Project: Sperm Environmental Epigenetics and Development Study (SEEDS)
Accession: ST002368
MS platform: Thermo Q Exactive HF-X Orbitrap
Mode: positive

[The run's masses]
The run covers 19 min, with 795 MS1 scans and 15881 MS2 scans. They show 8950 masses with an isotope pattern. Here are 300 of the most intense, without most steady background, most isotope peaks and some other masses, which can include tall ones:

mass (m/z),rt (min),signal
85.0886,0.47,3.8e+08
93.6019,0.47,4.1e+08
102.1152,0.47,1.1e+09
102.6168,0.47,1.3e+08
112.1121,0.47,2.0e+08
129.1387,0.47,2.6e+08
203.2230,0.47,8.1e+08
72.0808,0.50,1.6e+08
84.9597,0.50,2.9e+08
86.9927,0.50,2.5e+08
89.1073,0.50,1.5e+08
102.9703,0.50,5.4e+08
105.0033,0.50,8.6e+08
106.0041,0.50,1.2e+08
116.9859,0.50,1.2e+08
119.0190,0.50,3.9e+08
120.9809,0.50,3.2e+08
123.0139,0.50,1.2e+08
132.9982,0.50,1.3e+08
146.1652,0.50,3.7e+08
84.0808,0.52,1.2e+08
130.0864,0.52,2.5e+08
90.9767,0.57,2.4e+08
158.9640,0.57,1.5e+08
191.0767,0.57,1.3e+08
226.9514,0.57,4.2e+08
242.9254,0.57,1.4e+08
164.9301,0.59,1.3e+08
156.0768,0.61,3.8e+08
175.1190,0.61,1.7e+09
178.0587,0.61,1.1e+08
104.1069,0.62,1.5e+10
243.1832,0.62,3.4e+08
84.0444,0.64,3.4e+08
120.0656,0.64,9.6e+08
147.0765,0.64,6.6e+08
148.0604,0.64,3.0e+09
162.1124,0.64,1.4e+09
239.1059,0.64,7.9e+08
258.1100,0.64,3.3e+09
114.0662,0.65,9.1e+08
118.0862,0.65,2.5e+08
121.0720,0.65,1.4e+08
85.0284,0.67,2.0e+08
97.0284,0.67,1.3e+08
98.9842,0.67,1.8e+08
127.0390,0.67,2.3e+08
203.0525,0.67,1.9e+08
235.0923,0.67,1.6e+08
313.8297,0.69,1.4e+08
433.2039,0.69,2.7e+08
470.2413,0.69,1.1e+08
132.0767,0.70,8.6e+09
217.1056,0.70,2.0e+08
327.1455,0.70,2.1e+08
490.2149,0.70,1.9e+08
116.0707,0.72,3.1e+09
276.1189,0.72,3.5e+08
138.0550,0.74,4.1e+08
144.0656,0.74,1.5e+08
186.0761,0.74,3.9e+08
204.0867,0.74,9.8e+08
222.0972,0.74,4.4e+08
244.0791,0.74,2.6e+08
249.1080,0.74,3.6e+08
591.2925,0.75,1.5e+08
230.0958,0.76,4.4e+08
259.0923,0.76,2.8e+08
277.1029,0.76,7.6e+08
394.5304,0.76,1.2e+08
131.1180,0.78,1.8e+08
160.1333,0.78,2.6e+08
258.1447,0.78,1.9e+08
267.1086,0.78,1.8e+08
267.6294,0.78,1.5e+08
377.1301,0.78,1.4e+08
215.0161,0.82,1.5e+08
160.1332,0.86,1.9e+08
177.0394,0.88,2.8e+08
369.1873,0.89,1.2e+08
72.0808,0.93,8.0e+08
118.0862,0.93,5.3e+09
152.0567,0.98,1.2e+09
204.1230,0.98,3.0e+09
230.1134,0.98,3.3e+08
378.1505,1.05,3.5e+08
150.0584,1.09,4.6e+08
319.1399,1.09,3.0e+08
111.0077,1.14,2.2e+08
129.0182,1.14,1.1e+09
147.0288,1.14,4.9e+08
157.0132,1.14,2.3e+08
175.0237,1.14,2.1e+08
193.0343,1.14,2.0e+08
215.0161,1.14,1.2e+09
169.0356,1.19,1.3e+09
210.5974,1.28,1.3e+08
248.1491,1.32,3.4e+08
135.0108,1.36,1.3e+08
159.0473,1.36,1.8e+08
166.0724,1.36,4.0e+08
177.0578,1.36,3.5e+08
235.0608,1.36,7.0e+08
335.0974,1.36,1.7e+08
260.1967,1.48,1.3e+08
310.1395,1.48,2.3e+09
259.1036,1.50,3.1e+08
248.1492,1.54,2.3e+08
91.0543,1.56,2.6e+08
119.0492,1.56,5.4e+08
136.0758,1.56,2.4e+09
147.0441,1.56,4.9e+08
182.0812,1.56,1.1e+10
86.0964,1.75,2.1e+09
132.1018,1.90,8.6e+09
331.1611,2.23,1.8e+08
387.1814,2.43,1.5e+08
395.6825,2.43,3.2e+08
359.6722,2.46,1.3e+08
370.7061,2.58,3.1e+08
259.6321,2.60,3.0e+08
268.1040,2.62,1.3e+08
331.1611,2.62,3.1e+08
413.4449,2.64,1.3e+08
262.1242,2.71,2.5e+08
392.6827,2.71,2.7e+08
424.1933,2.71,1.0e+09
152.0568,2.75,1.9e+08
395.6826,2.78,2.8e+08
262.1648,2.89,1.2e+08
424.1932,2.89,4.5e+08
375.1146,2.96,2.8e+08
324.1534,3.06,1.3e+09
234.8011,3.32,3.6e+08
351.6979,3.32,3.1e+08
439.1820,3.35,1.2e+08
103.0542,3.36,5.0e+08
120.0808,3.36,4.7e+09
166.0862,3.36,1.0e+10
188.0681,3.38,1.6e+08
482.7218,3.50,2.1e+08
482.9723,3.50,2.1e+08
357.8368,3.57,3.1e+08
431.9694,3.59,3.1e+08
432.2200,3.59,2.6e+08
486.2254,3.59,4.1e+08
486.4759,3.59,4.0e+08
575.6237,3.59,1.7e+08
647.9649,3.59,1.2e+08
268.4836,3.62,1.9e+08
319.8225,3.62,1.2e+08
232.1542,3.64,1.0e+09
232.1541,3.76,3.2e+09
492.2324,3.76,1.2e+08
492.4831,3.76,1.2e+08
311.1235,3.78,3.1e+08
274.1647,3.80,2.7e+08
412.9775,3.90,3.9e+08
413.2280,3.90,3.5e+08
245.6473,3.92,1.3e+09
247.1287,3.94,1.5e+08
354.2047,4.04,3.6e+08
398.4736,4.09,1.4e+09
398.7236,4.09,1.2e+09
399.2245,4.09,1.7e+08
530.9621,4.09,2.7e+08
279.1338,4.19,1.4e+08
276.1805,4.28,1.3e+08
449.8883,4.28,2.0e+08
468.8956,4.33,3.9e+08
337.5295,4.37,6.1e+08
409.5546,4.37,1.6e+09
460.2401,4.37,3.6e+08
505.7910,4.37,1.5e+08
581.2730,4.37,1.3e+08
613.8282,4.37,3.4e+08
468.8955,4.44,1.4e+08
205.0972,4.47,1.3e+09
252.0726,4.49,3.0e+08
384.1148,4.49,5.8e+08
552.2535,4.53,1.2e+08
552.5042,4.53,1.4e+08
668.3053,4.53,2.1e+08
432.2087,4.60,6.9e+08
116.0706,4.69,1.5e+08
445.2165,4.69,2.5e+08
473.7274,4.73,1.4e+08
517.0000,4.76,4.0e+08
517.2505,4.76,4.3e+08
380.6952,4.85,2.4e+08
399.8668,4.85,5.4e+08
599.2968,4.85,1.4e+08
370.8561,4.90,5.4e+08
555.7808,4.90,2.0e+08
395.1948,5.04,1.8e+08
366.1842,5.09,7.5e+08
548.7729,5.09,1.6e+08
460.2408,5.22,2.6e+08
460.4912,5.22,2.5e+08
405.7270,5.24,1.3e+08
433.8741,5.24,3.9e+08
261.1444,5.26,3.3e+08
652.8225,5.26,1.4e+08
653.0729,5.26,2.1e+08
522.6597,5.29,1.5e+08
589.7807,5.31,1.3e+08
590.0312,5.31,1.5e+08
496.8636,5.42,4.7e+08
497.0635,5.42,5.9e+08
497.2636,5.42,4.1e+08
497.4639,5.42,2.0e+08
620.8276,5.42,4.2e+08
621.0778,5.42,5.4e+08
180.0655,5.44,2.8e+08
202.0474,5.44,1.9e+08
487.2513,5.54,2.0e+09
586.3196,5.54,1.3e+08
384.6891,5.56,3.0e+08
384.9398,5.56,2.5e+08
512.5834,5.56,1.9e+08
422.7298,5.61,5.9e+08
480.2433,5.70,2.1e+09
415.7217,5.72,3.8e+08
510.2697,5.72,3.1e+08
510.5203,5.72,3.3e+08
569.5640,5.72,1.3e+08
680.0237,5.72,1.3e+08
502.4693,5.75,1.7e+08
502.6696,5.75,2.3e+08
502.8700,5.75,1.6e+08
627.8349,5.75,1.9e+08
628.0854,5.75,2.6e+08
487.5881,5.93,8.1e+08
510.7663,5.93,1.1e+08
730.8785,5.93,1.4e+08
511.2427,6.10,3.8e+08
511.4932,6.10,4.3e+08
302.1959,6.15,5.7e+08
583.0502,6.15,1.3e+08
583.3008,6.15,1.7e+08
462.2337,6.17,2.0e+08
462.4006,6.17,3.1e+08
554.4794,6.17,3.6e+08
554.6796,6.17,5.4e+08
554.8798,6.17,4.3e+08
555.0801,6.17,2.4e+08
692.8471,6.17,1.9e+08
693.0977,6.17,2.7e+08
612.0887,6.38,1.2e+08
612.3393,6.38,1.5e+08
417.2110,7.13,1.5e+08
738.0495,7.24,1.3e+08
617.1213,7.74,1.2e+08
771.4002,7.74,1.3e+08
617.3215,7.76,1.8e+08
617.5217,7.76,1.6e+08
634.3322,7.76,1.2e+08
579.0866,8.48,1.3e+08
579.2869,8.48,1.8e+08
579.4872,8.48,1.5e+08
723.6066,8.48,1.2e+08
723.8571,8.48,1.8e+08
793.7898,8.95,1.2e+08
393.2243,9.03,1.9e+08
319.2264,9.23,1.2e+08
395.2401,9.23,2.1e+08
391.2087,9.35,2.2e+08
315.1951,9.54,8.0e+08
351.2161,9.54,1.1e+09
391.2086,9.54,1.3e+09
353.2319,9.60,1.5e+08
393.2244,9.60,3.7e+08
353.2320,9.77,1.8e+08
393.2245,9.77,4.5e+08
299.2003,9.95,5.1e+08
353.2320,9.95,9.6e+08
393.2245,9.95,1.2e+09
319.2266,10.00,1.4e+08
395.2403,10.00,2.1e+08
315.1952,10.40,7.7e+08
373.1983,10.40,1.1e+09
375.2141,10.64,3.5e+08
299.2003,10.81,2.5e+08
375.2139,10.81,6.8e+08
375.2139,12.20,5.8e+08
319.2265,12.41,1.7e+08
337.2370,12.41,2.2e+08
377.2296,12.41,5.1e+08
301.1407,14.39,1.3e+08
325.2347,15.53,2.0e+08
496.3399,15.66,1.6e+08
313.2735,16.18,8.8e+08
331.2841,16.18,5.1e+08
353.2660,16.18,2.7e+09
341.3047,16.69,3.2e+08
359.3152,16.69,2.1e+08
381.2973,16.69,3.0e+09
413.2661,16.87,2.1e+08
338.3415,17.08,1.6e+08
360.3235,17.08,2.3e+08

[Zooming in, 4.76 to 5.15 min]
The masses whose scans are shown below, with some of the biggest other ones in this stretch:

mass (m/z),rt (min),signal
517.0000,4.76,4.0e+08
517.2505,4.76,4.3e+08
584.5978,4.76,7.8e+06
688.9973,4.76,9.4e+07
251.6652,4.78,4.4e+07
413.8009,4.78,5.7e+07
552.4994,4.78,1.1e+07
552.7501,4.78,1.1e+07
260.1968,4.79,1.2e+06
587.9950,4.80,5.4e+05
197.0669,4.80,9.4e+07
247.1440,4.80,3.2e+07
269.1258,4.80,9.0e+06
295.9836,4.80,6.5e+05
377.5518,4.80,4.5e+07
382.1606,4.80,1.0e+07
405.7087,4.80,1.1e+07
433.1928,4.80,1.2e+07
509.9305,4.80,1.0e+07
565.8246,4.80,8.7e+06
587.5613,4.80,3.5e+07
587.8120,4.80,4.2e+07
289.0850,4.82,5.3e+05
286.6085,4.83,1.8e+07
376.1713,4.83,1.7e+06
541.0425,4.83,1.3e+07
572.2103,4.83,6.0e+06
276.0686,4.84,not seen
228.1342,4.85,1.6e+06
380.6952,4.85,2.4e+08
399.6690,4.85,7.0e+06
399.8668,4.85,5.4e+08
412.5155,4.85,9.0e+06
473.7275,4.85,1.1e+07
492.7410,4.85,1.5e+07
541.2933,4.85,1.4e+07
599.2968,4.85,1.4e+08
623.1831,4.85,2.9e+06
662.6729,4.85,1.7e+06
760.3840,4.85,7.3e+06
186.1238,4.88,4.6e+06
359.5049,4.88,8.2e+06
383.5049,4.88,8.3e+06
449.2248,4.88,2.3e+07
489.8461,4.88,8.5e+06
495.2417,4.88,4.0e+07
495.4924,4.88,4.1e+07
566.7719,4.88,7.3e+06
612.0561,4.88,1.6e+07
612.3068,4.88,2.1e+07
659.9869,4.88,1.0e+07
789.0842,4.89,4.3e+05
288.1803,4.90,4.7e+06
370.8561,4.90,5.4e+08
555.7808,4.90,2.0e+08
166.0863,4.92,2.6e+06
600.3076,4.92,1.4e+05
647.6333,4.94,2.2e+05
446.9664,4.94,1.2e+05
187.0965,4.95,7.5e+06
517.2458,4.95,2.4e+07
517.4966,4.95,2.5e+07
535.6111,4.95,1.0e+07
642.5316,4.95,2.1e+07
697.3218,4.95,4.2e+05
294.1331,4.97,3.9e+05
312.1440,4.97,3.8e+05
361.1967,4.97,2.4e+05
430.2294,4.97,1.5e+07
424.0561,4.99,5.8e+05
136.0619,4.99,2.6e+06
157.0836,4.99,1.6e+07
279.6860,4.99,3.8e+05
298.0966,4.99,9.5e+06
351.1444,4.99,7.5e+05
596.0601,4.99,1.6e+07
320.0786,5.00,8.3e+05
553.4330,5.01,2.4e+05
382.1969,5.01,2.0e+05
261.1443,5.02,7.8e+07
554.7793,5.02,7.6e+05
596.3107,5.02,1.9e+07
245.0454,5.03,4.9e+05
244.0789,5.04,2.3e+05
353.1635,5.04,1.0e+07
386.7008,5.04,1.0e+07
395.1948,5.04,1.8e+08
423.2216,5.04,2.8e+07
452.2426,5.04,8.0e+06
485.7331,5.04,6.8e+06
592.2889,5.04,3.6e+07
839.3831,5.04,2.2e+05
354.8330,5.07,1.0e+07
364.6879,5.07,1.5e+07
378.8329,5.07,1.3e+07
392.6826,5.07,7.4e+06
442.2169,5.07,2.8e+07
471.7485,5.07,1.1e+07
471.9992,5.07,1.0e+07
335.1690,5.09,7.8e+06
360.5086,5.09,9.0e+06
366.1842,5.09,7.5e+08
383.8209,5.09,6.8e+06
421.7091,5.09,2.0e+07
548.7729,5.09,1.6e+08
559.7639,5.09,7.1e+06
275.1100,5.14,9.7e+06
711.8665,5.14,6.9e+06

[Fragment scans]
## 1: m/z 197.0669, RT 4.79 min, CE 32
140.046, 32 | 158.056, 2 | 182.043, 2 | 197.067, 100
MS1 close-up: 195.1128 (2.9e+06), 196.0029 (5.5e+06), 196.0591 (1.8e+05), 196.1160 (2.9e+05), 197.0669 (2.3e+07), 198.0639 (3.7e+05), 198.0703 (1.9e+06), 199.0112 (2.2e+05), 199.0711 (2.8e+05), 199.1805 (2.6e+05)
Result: [M+H]+ of 1,7-dimethyluric acid (C7H8N4O3); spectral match. Cn1c(=O)[nH]c2[nH]c(=O)n(C)c2c1=O. Belongs to Organoheterocyclic compounds > Imidazopyrimidines.
Annotated peaks: 140.046 C5H6N3O2+ loss of C2H3NO; 158.056 C5H8N3O3+ loss of C2HN; 197.067 C7H9N4O3+ (precursor)

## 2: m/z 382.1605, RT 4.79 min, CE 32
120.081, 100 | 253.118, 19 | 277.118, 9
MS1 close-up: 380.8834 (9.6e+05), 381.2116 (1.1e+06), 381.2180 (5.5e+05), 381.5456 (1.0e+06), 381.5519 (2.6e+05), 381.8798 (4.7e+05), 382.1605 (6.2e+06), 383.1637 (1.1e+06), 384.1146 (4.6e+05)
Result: Ion C17H24N3O7+, likely [M+H]+ of C17H23N3O7; structure open. Class: Carboxylic acids and derivatives.
Annotated peaks: 120.081 C8H10N+; 253.118 C12H17N2O4+; 277.118 C14H17N2O4+
Possible structures for C17H23N3O7 [M+H]+ (probability): NC(CCC(=O)NC(Cc1ccccc1)C(=O)NC(CO)C(=O)O)C(=O)O (in silico) (22%); none of these (78%)

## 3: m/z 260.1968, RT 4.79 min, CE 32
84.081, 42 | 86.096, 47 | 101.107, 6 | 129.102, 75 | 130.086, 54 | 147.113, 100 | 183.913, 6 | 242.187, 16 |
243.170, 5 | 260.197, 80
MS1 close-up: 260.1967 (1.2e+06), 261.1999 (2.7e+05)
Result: Composition C12H26N3O3+; not identified further. Class: Carboxylic acids and derivatives.
Annotated peaks: 84.081 C5H10N+; 86.096 C5H12N+; 101.107 C5H13N2+; 129.102 C6H13N2O+; 130.086 C6H12NO2+; 147.113 C6H15N2O2+; 242.187 C12H24N3O2+ loss of H2O; 243.170 C12H23N2O3+ loss of NH3; 260.197 C12H26N3O3+ (precursor)

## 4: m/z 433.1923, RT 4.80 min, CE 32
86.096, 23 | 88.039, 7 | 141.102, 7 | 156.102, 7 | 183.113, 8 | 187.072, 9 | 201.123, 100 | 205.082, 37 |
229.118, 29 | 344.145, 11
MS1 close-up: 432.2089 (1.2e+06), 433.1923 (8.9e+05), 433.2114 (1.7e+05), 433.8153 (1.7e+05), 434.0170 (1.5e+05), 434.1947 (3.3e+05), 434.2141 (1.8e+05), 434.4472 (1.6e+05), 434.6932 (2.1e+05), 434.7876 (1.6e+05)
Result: Ion C17H29N4O9+, likely [M+H]+ of C17H28N4O9; structure open.
Annotated peaks: 86.096 C5H12N+; 88.039 C3H6NO2+; 141.102 C7H13N2O+; 156.102 C8H14NO2+; 183.113 C9H15N2O2+; 187.072 C7H11N2O4+; 201.123 C9H17N2O3+; 205.082 C7H13N2O5+; 229.118 C10H17N2O4+; 344.145 C14H22N3O7+ loss of C3H7NO2

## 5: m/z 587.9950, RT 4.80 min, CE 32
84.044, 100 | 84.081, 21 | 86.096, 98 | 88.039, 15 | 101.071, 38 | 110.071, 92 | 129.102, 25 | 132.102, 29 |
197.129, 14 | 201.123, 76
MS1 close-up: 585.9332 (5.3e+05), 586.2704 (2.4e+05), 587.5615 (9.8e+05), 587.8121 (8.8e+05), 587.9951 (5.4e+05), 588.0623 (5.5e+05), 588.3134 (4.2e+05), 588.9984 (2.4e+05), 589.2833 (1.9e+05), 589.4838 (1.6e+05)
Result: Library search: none. Formula: undetermined. Fragments with one fitting formula: 132.102 C6H14NO2+, 129.102 C6H13N2O+, 110.071 C5H8N3+, 101.071 C4H9N2O+, 88.039 C3H6NO2+, 86.096 C5H12N+, 84.081 C5H10N+, 84.044 C4H6NO+. Commonly read as 110.071 (histidine immonium), 86.096 (leucine or isoleucine immonium), 84.081 (lysine or pipecolate immonium), though other structures fit. The spectrum may be mixed.

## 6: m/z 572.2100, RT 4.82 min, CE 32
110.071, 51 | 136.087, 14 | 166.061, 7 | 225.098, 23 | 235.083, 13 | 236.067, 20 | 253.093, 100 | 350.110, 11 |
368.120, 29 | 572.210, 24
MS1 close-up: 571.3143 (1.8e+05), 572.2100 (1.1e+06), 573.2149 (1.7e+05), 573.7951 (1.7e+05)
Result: Ion C25H30N7O9+, likely [M+H]+ of C25H29N7O9; structure open.
Annotated peaks: 110.071 C5H8N3+; 136.087 C7H10N3+; 166.061 C7H8N3O2+; 225.098 C9H13N4O3+; 235.083 C10H11N4O3+; 236.067 C10H10N3O4+; 253.093 C10H13N4O4+; 350.110 C14H16N5O6+; 368.120 C14H18N5O7+; 572.210 C25H30N7O9+ (precursor)
Possible structures for C25H29N7O9 [M+H]+ (probability): NC(CC(=O)O)C(=O)NC(Cc1cnc[nH]1)C(=O)NC(CC(=O)O)C(=O)NC(Cc1c[nH]c2ccccc12)C(=O)O (in silico) (22%); none of these (78%)

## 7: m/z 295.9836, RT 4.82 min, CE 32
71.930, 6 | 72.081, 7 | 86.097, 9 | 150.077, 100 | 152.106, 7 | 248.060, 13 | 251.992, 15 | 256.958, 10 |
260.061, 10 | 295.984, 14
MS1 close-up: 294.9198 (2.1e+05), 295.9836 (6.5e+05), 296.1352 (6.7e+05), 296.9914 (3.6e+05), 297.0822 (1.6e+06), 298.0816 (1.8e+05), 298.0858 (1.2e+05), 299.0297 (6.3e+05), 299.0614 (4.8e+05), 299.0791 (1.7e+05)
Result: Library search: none. Formula: undetermined. Fragments with one fitting formula: 86.097 C5H12N+, 72.081 C4H10N+. The spectrum may be mixed.

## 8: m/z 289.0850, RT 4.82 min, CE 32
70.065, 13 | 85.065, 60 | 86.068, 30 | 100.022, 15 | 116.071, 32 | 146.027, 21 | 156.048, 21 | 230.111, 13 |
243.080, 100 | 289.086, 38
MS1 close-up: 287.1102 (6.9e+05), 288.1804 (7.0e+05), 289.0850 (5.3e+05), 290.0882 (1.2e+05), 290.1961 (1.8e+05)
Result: Ion C11H17N2O5S+, likely [M+H]+ of C11H16N2O5S; structure open. Class: Carboxylic acids and derivatives.
Annotated peaks: 70.065 C4H8N+; 85.065 C5H9O+; 100.022 C4H6NS+; 116.071 C5H10NO2+; 146.027 C5H8NO2S+; 156.048 C7H10NOS+; 243.080 C10H15N2O3S+ loss of CH2O2; 289.086 C11H17N2O5S+ (precursor)
Possible structures for C11H16N2O5S [M+H]+ (probability): CC1(C(=O)O)NC(C(=O)N2CCCC2C(=O)O)CS1 (in silico) (6%); O=C(O)C1CSCC(C(=O)N2CCCC2C(=O)O)N1 (in silico) (5%); none of these (89%)

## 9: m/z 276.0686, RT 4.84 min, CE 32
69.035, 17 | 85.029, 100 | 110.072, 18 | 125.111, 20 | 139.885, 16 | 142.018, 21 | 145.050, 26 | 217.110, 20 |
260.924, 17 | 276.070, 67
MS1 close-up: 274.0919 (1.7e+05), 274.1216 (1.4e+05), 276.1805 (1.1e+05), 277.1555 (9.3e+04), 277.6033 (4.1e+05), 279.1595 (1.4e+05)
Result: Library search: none. Formula: undetermined. Fragments with one fitting formula: 145.050 C6H9O4+, 85.029 C4H5O2+.

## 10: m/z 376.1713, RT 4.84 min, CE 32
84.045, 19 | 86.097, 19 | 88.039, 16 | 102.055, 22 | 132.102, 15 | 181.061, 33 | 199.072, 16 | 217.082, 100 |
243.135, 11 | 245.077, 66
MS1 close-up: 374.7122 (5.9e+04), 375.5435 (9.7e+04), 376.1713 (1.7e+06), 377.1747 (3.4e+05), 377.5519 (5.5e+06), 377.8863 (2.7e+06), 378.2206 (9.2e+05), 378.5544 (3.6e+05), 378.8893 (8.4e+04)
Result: Ion C15H26N3O8+, likely [M+H]+ of C15H25N3O8; structure open. Class: Polypeptides.
Annotated peaks: 84.045 C4H6NO+; 86.097 C5H12N+; 88.039 C3H6NO2+; 102.055 C4H8NO2+; 132.102 C6H14NO2+; 181.061 C8H9N2O3+; 199.072 C8H11N2O4+; 217.082 C8H13N2O5+; 243.135 C11H19N2O4+; 245.077 C9H13N2O6+
Possible structures for C15H25N3O8 [M+H]+ (probability): Asp-Glu-Leu, CC(C)CC(NC(=O)C(CCC(=O)O)NC(=O)C(N)CC(=O)O)C(=O)O (10%); Asp-Glu-Ile, CCC(C)C(NC(=O)C(CCC(=O)O)NC(=O)C(N)CC(=O)O)C(=O)O (7%); Glu-Asp-Ile, CCC(C)C(NC(=O)C(CC(=O)O)NC(=O)C(N)CCC(=O)O)C(=O)O (4%); none of these (79%)

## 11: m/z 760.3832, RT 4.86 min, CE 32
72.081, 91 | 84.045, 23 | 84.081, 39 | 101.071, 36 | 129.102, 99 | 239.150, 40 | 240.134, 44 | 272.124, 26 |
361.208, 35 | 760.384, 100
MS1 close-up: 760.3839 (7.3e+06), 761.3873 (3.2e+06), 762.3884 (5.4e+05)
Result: Ion C31H54N9O13+, likely [M+H]+ of C31H53N9O13; structure open. Class: Carboxylic acids and derivatives.
Annotated peaks: 72.081 C4H10N+; 84.045 C4H6NO+; 84.081 C5H10N+; 101.071 C4H9N2O+; 129.102 C6H13N2O+; 239.150 C11H19N4O2+; 240.134 C11H18N3O3+; 272.124 C11H18N3O5+; 361.208 C15H29N4O6+; 760.384 C31H54N9O13+ (precursor)
Possible structures for C31H53N9O13 [M+H]+ (probability): CC(C)C(NC(=O)C(CC(=O)O)NC(=O)C(CCCCN)NC(=O)C(CCC(N)=O)NC(=O)C(NC(=O)CNC(=O)C(N)CC(=O)O)C(C)C)C(=O)O (in silico) (11%); none of these (89%)

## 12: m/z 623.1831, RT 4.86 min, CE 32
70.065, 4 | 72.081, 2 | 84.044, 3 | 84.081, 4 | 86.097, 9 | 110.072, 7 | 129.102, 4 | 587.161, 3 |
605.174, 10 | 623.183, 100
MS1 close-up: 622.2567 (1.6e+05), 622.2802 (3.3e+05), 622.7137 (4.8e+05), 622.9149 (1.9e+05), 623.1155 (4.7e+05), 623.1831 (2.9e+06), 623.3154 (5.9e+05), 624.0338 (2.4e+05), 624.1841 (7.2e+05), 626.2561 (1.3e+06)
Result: Formula C25H25F3N8O8 ([M+H]+), rings plus double bonds: 16. No structure assigned.
Annotated peaks: 70.065 C4H8N+; 72.081 C4H10N+; 84.044 C4H6NO+; 84.081 C5H10N+; 86.097 C5H12N+; 129.102 C6H13N2O+; 587.161 C25H22F3N8O6+ loss of 2 H2O; 605.174 C25H24F3N8O7+ loss of H2O; 623.183 C25H26F3N8O8+ (precursor)

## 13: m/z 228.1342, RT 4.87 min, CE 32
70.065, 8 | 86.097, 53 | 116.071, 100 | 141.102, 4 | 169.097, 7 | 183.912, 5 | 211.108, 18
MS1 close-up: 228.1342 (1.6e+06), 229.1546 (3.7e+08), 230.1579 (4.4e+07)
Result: Composition C10H18N3O3+; not identified further. Class: Carboxylic acids and derivatives.
Annotated peaks: 70.065 C4H8N+; 86.097 C5H12N+; 116.071 C5H10NO2+; 169.097 C8H13N2O2+ loss of C2H5NO; 211.108 C10H15N2O3+ loss of NH3
Possible structures for C10H17N3O3 [M+H]+ (probability): CC(C)CC1NC(=O)C(CC(N)=O)NC1=O (16%); Cordycedipeptide A, CCC(C)C1NC(=O)C(CC(N)=O)NC1=O (8%); none of these (76%)

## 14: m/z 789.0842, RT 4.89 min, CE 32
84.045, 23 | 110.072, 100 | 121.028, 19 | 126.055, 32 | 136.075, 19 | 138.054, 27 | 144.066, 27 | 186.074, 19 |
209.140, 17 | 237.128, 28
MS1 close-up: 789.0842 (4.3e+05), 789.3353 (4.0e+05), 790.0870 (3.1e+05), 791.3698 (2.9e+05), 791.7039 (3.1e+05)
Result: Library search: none. Formula: undetermined. Fragments with one fitting formula: 136.075 C8H10NO+, 126.055 C6H8NO2+, 110.072 C5H8N3+, 84.045 C4H6NO+. Commonly read as 136.075 (tyrosine immonium), 110.072 (histidine immonium), 84.045 (glutamate or glutamine fragment), though other structures fit.

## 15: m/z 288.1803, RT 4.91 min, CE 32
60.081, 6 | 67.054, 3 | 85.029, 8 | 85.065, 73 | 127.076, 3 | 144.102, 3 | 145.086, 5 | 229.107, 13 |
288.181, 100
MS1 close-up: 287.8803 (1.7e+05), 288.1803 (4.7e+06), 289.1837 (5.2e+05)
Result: Composition C14H26NO5+; not identified further.
Annotated peaks: 60.081 C3H10N+; 67.054 C5H7+; 85.029 C4H5O2+; 85.065 C5H9O+; 127.076 C7H11O2+; 144.102 C7H14NO2+; 145.086 C7H13O3+; 229.107 C11H17O5+ loss of C3H9N; 288.181 C14H26NO5+ (precursor)

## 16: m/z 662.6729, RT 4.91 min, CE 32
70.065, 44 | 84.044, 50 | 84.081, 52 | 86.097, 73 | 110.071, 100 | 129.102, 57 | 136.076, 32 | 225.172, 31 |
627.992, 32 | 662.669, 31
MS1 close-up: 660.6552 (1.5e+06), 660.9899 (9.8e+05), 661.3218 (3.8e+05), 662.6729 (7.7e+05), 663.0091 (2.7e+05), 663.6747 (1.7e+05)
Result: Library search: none. Formula: undetermined. Fragments with one fitting formula: 136.076 C8H10NO+, 129.102 C6H13N2O+, 110.071 C5H8N3+, 86.097 C5H12N+, 84.081 C5H10N+, 84.044 C4H6NO+, 70.065 C4H8N+. Commonly read as 136.076 (tyrosine immonium), 110.071 (histidine immonium), 86.097 (leucine or isoleucine immonium), though other structures fit.

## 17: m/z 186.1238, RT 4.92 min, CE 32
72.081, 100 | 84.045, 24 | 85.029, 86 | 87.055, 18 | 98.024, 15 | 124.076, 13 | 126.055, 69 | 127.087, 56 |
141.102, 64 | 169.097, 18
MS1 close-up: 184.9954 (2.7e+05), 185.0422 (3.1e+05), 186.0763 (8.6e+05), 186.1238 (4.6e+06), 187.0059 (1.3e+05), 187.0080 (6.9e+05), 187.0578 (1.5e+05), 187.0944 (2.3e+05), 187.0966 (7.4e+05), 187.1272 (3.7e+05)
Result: Tentative composition C8H16N3O2+. This scan alone may not settle the call.
Annotated peaks: 72.081 C4H10N+; 84.045 C4H6NO+; 85.029 C4H5O2+; 87.055 C3H7N2O+ loss of C5H9NO; 98.024 C4H4NO2+ loss of C4H12N2; 124.076 C7H10NO+ loss of CH6N2O; 126.055 C6H8NO2+ loss of C2H8N2; 127.087 C6H11N2O+ loss of C2H5NO; 141.102 C7H13N2O+ loss of CH3NO; 169.097 C8H13N2O2+ loss of NH3

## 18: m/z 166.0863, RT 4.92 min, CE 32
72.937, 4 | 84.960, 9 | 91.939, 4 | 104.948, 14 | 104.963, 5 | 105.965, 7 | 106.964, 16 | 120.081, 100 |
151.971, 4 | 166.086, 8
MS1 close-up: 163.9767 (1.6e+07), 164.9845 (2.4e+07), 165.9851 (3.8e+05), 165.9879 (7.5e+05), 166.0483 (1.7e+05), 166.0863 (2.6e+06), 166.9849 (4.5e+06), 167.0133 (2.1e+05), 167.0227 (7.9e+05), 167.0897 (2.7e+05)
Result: Composition C9H12NO2+; not identified further.
Annotated peaks: 120.081 C8H10N+ loss of CH2O2; 166.086 C9H12NO2+ (precursor)

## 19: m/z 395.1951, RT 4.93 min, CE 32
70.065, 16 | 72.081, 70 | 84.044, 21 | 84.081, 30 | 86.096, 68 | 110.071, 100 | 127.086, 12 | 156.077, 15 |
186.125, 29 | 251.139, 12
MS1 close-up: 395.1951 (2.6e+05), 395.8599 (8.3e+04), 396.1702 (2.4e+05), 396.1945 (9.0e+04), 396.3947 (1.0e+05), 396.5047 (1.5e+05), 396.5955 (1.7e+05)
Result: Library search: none. Formula: undetermined. Fragments with one fitting formula: 127.086 C6H11N2O+, 110.071 C5H8N3+, 86.096 C5H12N+, 84.081 C5H10N+, 84.044 C4H6NO+, 72.081 C4H10N+, 70.065 C4H8N+. Commonly read as 110.071 (histidine immonium), 86.096 (leucine or isoleucine immonium), 84.081 (lysine or pipecolate immonium), though other structures fit.

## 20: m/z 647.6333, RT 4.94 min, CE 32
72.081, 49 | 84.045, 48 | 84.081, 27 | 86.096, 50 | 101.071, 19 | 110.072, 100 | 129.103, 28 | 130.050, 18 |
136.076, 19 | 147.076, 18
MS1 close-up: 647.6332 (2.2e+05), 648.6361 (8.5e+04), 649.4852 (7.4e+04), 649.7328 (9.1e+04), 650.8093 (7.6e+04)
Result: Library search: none. Formula: undetermined. Fragments with one fitting formula: 147.076 C5H11N2O3+, 136.076 C8H10NO+, 130.050 C5H8NO3+, 129.103 C6H13N2O+, 110.072 C5H8N3+, 101.071 C4H9N2O+, 86.096 C5H12N+, 84.081 C5H10N+, 84.045 C4H6NO+, 72.081 C4H10N+. Commonly read as 136.076 (tyrosine immonium), 110.072 (histidine immonium), 86.096 (leucine or isoleucine immonium), though other structures fit.

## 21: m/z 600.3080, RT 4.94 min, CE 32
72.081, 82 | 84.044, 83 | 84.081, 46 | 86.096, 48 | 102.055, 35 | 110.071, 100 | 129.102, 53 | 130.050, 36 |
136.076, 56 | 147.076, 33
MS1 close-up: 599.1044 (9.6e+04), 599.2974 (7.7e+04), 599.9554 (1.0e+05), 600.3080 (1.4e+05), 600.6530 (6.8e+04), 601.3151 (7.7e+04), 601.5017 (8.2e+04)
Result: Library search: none. Ranked ion formulas (unconfirmed): C23H46N5O13+, score 0.25. Fragments with one fitting formula: 147.076 C5H11N2O3+, 136.076 C8H10NO+, 130.050 C5H8NO3+, 129.102 C6H13N2O+, 110.071 C5H8N3+, 102.055 C4H8NO2+, 86.096 C5H12N+, 84.081 C5H10N+, 84.044 C4H6NO+, 72.081 C4H10N+. Commonly read as 136.076 (tyrosine immonium), 110.071 (histidine immonium), 86.096 (leucine or isoleucine immonium), though other structures fit. The spectrum may be mixed.

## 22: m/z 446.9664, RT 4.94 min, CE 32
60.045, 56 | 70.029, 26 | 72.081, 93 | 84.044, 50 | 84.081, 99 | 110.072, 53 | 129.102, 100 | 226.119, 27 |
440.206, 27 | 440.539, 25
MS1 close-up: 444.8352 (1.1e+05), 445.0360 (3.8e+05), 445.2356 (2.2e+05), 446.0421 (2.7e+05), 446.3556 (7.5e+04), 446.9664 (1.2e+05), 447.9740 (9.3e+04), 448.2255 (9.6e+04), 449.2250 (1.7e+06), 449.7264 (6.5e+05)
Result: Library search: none. Formula: undetermined. Fragments with one fitting formula: 129.102 C6H13N2O+, 84.081 C5H10N+, 84.044 C4H6NO+, 72.081 C4H10N+, 70.029 C3H4NO+, 60.045 C2H6NO+. Commonly read as 84.081 (lysine or pipecolate immonium), 84.044 (glutamate or glutamine fragment), though other structures fit.

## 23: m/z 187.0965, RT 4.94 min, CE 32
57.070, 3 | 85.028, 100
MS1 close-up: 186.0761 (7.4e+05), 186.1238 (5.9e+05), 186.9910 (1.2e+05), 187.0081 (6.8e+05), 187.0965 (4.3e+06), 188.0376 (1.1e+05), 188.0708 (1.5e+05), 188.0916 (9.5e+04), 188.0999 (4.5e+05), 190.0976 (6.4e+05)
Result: Composition C9H15O4+; not identified further.
Annotated peaks: 85.028 C4H5O2+
Possible structures for C9H14O4 [M+H]+ (probability): (5-oxooxolan-3-yl) 3-methylbutanoate, CC(C)CC(=O)OC1COC(=O)C1 (18%); (5-oxooxolan-3-yl) 2-methylbutanoate, CCC(C)C(=O)OC1COC(=O)C1 (4%); (5-oxooxolan-3-yl) pentanoate, CCCCC(=O)OC1COC(=O)C1 (3%); none of these (75%)

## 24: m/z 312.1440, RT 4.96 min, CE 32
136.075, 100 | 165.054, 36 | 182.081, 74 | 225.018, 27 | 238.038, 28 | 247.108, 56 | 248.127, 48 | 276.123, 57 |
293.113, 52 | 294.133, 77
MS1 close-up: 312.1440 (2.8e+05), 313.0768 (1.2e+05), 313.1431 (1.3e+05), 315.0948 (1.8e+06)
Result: Ion C15H22NO6+, likely [M+H]+ of C15H21NO6; structure open. Class: Carboxylic acids and derivatives.
Annotated peaks: 136.075 C8H10NO+; 165.054 C9H9O3+; 182.081 C9H12NO3+; 276.123 C15H18NO4+ loss of 2 H2O; 294.133 C15H20NO5+ loss of H2O

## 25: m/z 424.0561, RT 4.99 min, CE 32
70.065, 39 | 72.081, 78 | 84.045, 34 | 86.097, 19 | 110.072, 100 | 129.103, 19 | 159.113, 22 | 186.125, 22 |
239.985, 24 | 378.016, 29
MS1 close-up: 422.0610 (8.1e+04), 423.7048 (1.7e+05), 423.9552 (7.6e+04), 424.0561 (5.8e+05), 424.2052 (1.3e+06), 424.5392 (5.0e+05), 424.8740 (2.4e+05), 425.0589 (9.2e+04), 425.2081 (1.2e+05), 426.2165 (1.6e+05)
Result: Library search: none. Formula: undetermined. Fragments with one fitting formula: 159.113 C7H15N2O2+, 129.103 C6H13N2O+, 110.072 C5H8N3+, 86.097 C5H12N+, 84.045 C4H6NO+, 72.081 C4H10N+, 70.065 C4H8N+. Commonly read as 110.072 (histidine immonium), 86.097 (leucine or isoleucine immonium), 84.045 (glutamate or glutamine fragment), though other structures fit. The spectrum may be mixed.

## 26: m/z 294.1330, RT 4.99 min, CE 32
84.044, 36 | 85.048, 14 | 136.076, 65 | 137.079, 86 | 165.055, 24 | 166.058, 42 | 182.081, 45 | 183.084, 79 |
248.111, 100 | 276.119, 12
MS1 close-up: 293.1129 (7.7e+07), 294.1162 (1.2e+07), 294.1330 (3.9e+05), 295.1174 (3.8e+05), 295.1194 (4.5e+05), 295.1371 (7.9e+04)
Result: Appears at about the same time as scan 24, and together they fit one molecule, C15H21NO6, as [M+H]+ there and [M+H-H2O]+ here. That would make the ion C15H20NO5+.

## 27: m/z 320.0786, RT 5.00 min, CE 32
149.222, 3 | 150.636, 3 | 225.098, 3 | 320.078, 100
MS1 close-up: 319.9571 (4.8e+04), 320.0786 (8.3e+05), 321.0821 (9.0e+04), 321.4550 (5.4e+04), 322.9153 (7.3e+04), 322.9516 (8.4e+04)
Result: Composition C11H15N5NaO3S+; not identified further. This ion alone may not settle the call.

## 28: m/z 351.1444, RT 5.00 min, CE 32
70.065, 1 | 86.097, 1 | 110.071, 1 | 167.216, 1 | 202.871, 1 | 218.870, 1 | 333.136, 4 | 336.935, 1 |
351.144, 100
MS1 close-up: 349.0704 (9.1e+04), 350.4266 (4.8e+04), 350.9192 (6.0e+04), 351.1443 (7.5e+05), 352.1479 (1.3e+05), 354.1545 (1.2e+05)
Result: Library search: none. Ranked ion formulas (unconfirmed): C19H19N4O3+, score 0.09. Fragments with one fitting formula: 86.097 C5H12N+, 70.065 C4H8N+. Commonly read as 70.065 (proline immonium), though other structures fit.

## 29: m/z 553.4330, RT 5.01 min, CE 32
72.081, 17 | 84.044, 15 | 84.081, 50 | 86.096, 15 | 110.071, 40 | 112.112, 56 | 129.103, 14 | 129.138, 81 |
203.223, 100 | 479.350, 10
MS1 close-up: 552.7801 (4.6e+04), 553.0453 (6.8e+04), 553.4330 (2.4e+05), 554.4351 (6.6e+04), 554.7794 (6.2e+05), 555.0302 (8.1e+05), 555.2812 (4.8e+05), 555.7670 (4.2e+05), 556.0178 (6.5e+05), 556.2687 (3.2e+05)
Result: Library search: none. Formula: undetermined. Fragments with one fitting formula: 129.138 C7H17N2+, 129.103 C6H13N2O+, 112.112 C7H14N+, 110.071 C5H8N3+, 86.096 C5H12N+, 84.081 C5H10N+, 84.044 C4H6NO+, 72.081 C4H10N+. Commonly read as 110.071 (histidine immonium), 84.081 (lysine or pipecolate immonium), 84.044 (glutamate or glutamine fragment), though other structures fit.

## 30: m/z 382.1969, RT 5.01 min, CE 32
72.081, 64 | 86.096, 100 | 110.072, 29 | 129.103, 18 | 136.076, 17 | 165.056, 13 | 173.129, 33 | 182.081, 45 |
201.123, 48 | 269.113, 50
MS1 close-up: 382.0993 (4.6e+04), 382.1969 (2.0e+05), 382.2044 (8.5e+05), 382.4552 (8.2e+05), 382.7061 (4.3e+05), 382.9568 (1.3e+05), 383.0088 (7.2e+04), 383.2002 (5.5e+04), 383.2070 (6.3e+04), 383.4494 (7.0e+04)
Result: Tentatively Ile-Ser-Tyr, CCC(C)C(N)C(=O)NC(CO)C(=O)NC(Cc1ccc(O)cc1)C(=O)O or a related isomer (C18H27N3O6, [M+H]+). Class: Polypeptides. The spectrum may be mixed.
Annotated peaks: 72.081 C4H10N+; 86.096 C5H12N+; 110.072 C5H8N3+; 129.103 C6H13N2O+; 136.076 C8H10NO+; 165.056 C9H9O3+; 173.129 C8H17N2O2+; 182.081 C9H12NO3+; 201.123 C9H17N2O3+; 269.113 C12H17N2O5+

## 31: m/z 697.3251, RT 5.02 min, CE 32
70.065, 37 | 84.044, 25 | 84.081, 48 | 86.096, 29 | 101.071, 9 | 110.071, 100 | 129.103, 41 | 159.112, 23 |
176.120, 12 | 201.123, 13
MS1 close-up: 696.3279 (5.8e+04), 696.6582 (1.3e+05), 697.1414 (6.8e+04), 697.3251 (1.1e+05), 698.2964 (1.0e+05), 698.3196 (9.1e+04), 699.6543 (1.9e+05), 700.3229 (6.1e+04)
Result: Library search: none. Formula: undetermined. Fragments with one fitting formula: 129.103 C6H13N2O+, 110.071 C5H8N3+, 101.071 C4H9N2O+, 86.096 C5H12N+, 84.081 C5H10N+, 84.044 C4H6NO+, 70.065 C4H8N+. Commonly read as 110.071 (histidine immonium), 86.096 (leucine or isoleucine immonium), 84.081 (lysine or pipecolate immonium), though other structures fit. The spectrum may be mixed.

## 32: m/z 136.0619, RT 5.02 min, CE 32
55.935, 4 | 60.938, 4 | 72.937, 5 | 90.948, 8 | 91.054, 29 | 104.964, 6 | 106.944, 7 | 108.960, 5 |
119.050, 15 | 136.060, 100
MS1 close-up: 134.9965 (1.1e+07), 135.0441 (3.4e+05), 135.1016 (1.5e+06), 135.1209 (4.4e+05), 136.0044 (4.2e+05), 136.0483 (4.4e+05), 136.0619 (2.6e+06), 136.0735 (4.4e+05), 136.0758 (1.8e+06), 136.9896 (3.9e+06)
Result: Tentative composition C5H6N5+. The call may need more than this one scan. The spectrum may be mixed.

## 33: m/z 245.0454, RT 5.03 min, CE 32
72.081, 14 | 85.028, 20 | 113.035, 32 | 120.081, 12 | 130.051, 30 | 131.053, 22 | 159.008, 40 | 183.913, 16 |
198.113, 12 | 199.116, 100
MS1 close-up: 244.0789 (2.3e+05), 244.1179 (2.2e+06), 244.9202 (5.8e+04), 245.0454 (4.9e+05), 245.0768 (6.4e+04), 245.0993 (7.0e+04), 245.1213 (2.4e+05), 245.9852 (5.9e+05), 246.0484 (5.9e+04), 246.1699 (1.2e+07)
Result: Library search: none. Formula: undetermined. Fragments with one fitting formula: 113.035 C4H5N2O2+.

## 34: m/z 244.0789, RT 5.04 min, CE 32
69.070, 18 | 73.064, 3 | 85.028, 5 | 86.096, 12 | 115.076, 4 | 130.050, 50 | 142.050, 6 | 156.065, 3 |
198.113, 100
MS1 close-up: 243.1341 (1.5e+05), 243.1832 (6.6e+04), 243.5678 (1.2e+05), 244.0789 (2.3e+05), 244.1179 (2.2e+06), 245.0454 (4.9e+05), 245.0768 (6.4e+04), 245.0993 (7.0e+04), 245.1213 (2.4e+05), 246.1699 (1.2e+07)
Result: Composition C8H15NNaO6+; not identified further. This scan alone may not settle the call. The spectrum may be mixed.

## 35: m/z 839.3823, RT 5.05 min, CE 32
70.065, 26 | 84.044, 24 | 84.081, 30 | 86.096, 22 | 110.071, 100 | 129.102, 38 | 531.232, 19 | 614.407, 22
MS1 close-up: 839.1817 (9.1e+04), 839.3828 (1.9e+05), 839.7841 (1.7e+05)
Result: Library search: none. Formula: undetermined. Fragments with one fitting formula: 129.102 C6H13N2O+, 110.071 C5H8N3+, 86.096 C5H12N+, 84.081 C5H10N+, 84.044 C4H6NO+, 70.065 C4H8N+. Commonly read as 110.071 (histidine immonium), 86.096 (leucine or isoleucine immonium), 84.081 (lysine or pipecolate immonium), though other structures fit. The spectrum may be mixed.

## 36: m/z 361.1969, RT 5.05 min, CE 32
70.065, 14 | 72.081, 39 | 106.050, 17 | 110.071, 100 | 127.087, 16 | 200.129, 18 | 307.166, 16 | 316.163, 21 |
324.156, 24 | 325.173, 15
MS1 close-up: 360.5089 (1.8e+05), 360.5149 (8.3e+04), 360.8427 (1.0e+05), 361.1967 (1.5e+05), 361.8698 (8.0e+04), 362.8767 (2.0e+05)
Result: Composition C16H29N2O7+; not identified further. This scan alone may not settle the call. The spectrum may be mixed.

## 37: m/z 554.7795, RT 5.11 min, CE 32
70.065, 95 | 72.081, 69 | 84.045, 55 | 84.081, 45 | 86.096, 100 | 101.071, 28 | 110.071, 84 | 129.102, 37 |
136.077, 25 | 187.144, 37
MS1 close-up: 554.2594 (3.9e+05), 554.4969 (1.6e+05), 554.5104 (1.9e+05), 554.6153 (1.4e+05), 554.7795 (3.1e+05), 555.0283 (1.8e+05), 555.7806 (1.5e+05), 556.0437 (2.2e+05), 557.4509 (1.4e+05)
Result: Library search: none. Formula: undetermined. Fragments with one fitting formula: 129.102 C6H13N2O+, 110.071 C5H8N3+, 101.071 C4H9N2O+, 86.096 C5H12N+, 84.081 C5H10N+, 84.045 C4H6NO+, 72.081 C4H10N+, 70.065 C4H8N+. Commonly read as 110.071 (histidine immonium), 86.096 (leucine or isoleucine immonium), 84.081 (lysine or pipecolate immonium), though other structures fit. The spectrum may be mixed.

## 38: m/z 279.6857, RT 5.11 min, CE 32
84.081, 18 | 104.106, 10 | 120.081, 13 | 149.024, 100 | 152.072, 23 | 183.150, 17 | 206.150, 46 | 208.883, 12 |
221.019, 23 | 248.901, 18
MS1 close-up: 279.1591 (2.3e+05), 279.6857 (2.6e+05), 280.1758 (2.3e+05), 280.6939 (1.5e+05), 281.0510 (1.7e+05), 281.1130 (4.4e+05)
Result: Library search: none. Formula: undetermined. The spectrum may be mixed.

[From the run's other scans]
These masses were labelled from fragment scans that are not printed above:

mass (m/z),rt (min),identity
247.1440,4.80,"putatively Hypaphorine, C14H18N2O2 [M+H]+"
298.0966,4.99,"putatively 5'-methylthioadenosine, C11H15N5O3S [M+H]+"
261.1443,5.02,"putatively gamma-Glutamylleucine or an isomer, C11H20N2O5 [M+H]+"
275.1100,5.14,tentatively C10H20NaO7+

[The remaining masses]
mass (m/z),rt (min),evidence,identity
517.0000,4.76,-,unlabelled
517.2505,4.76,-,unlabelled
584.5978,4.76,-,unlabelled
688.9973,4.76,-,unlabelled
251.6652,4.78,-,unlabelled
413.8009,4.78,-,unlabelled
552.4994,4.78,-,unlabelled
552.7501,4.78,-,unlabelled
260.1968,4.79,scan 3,C12H26N3O3+
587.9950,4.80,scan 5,unlabelled
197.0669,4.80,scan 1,"putatively 1,7-dimethyluric acid, C7H8N4O3 [M+H]+"
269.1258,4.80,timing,probably [M+Na]+ of the molecule that gives 247.1440 (putatively Hypaphorine)
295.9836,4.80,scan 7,unlabelled
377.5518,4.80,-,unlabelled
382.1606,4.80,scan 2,probably C17H23N3O7 [M+H]+
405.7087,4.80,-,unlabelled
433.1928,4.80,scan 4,probably C17H28N4O9 [M+H]+
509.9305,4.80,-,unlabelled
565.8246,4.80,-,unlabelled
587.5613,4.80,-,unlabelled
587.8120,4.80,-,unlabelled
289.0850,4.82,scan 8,probably C11H16N2O5S [M+H]+
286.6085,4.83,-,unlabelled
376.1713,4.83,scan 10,probably C15H25N3O8 [M+H]+
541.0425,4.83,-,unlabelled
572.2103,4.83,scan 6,probably C25H29N7O9 [M+H]+
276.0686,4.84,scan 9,unlabelled
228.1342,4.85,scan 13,C10H18N3O3+
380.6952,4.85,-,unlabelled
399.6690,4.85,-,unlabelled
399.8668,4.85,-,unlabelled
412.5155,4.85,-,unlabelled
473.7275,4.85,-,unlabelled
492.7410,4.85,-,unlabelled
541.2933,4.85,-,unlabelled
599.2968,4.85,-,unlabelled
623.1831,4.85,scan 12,probably C25H25F3N8O8 [M+H]+
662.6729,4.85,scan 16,unlabelled
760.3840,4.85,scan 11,probably C31H53N9O13 [M+H]+
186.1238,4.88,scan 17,tentatively C8H16N3O2+
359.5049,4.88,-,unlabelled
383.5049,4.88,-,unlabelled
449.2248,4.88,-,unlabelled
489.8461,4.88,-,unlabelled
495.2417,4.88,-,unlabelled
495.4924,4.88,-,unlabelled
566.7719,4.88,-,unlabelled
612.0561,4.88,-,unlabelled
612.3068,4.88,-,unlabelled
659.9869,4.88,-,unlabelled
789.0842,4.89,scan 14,unlabelled
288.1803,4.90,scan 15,C14H26NO5+
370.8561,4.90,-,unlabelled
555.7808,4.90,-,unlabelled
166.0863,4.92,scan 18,C9H12NO2+
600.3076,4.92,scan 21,unlabelled
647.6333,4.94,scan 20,unlabelled
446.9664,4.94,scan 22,unlabelled
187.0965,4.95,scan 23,C9H15O4+
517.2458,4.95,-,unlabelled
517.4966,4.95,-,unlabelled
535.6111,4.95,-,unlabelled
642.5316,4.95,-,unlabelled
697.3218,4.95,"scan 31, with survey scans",probably an isotope peak of 696.9869
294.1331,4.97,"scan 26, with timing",probably [M+H-H2O]+ of the molecule that gives 312.1440 (C15H21NO6)
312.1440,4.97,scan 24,probably C15H21NO6 [M+H]+
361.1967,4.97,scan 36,probably C16H29N2O7+ (the spectrum may be mixed)
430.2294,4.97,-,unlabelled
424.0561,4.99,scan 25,unlabelled
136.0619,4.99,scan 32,tentatively C5H6N5+ (the spectrum may be mixed)
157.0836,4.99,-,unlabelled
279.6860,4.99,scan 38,unlabelled
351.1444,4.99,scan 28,unlabelled
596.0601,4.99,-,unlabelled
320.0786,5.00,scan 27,probably C11H15N5NaO3S+
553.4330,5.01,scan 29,unlabelled
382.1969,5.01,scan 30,"tentatively Ile-Ser-Tyr or an isomer, C18H27N3O6 [M+H]+ (the spectrum may be mixed)"
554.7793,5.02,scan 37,unlabelled
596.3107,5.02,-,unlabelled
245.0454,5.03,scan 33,unlabelled
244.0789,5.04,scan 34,probably C8H15NNaO6+ (the spectrum may be mixed)
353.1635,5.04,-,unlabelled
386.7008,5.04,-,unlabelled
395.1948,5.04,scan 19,unlabelled
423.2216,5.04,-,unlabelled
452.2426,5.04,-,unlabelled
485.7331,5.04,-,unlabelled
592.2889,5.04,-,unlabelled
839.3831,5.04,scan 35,unlabelled
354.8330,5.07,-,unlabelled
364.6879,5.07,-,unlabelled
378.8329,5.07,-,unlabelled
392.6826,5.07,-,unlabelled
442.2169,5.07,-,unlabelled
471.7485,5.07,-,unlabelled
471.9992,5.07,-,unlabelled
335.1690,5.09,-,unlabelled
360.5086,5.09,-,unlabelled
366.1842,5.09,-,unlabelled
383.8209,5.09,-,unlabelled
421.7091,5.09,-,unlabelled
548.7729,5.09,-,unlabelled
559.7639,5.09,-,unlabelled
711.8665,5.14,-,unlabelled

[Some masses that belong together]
- At 4.80 min, 2 masses probably come from one molecule, putatively Hypaphorine (C14H18N2O2): 247.1440 [M+H]+ and 269.1258 [M+Na]+.
- At 4.97 min, 2 masses probably come from one molecule, C15H21NO6: 312.1440 [M+H]+ and 294.1331 [M+H-H2O]+.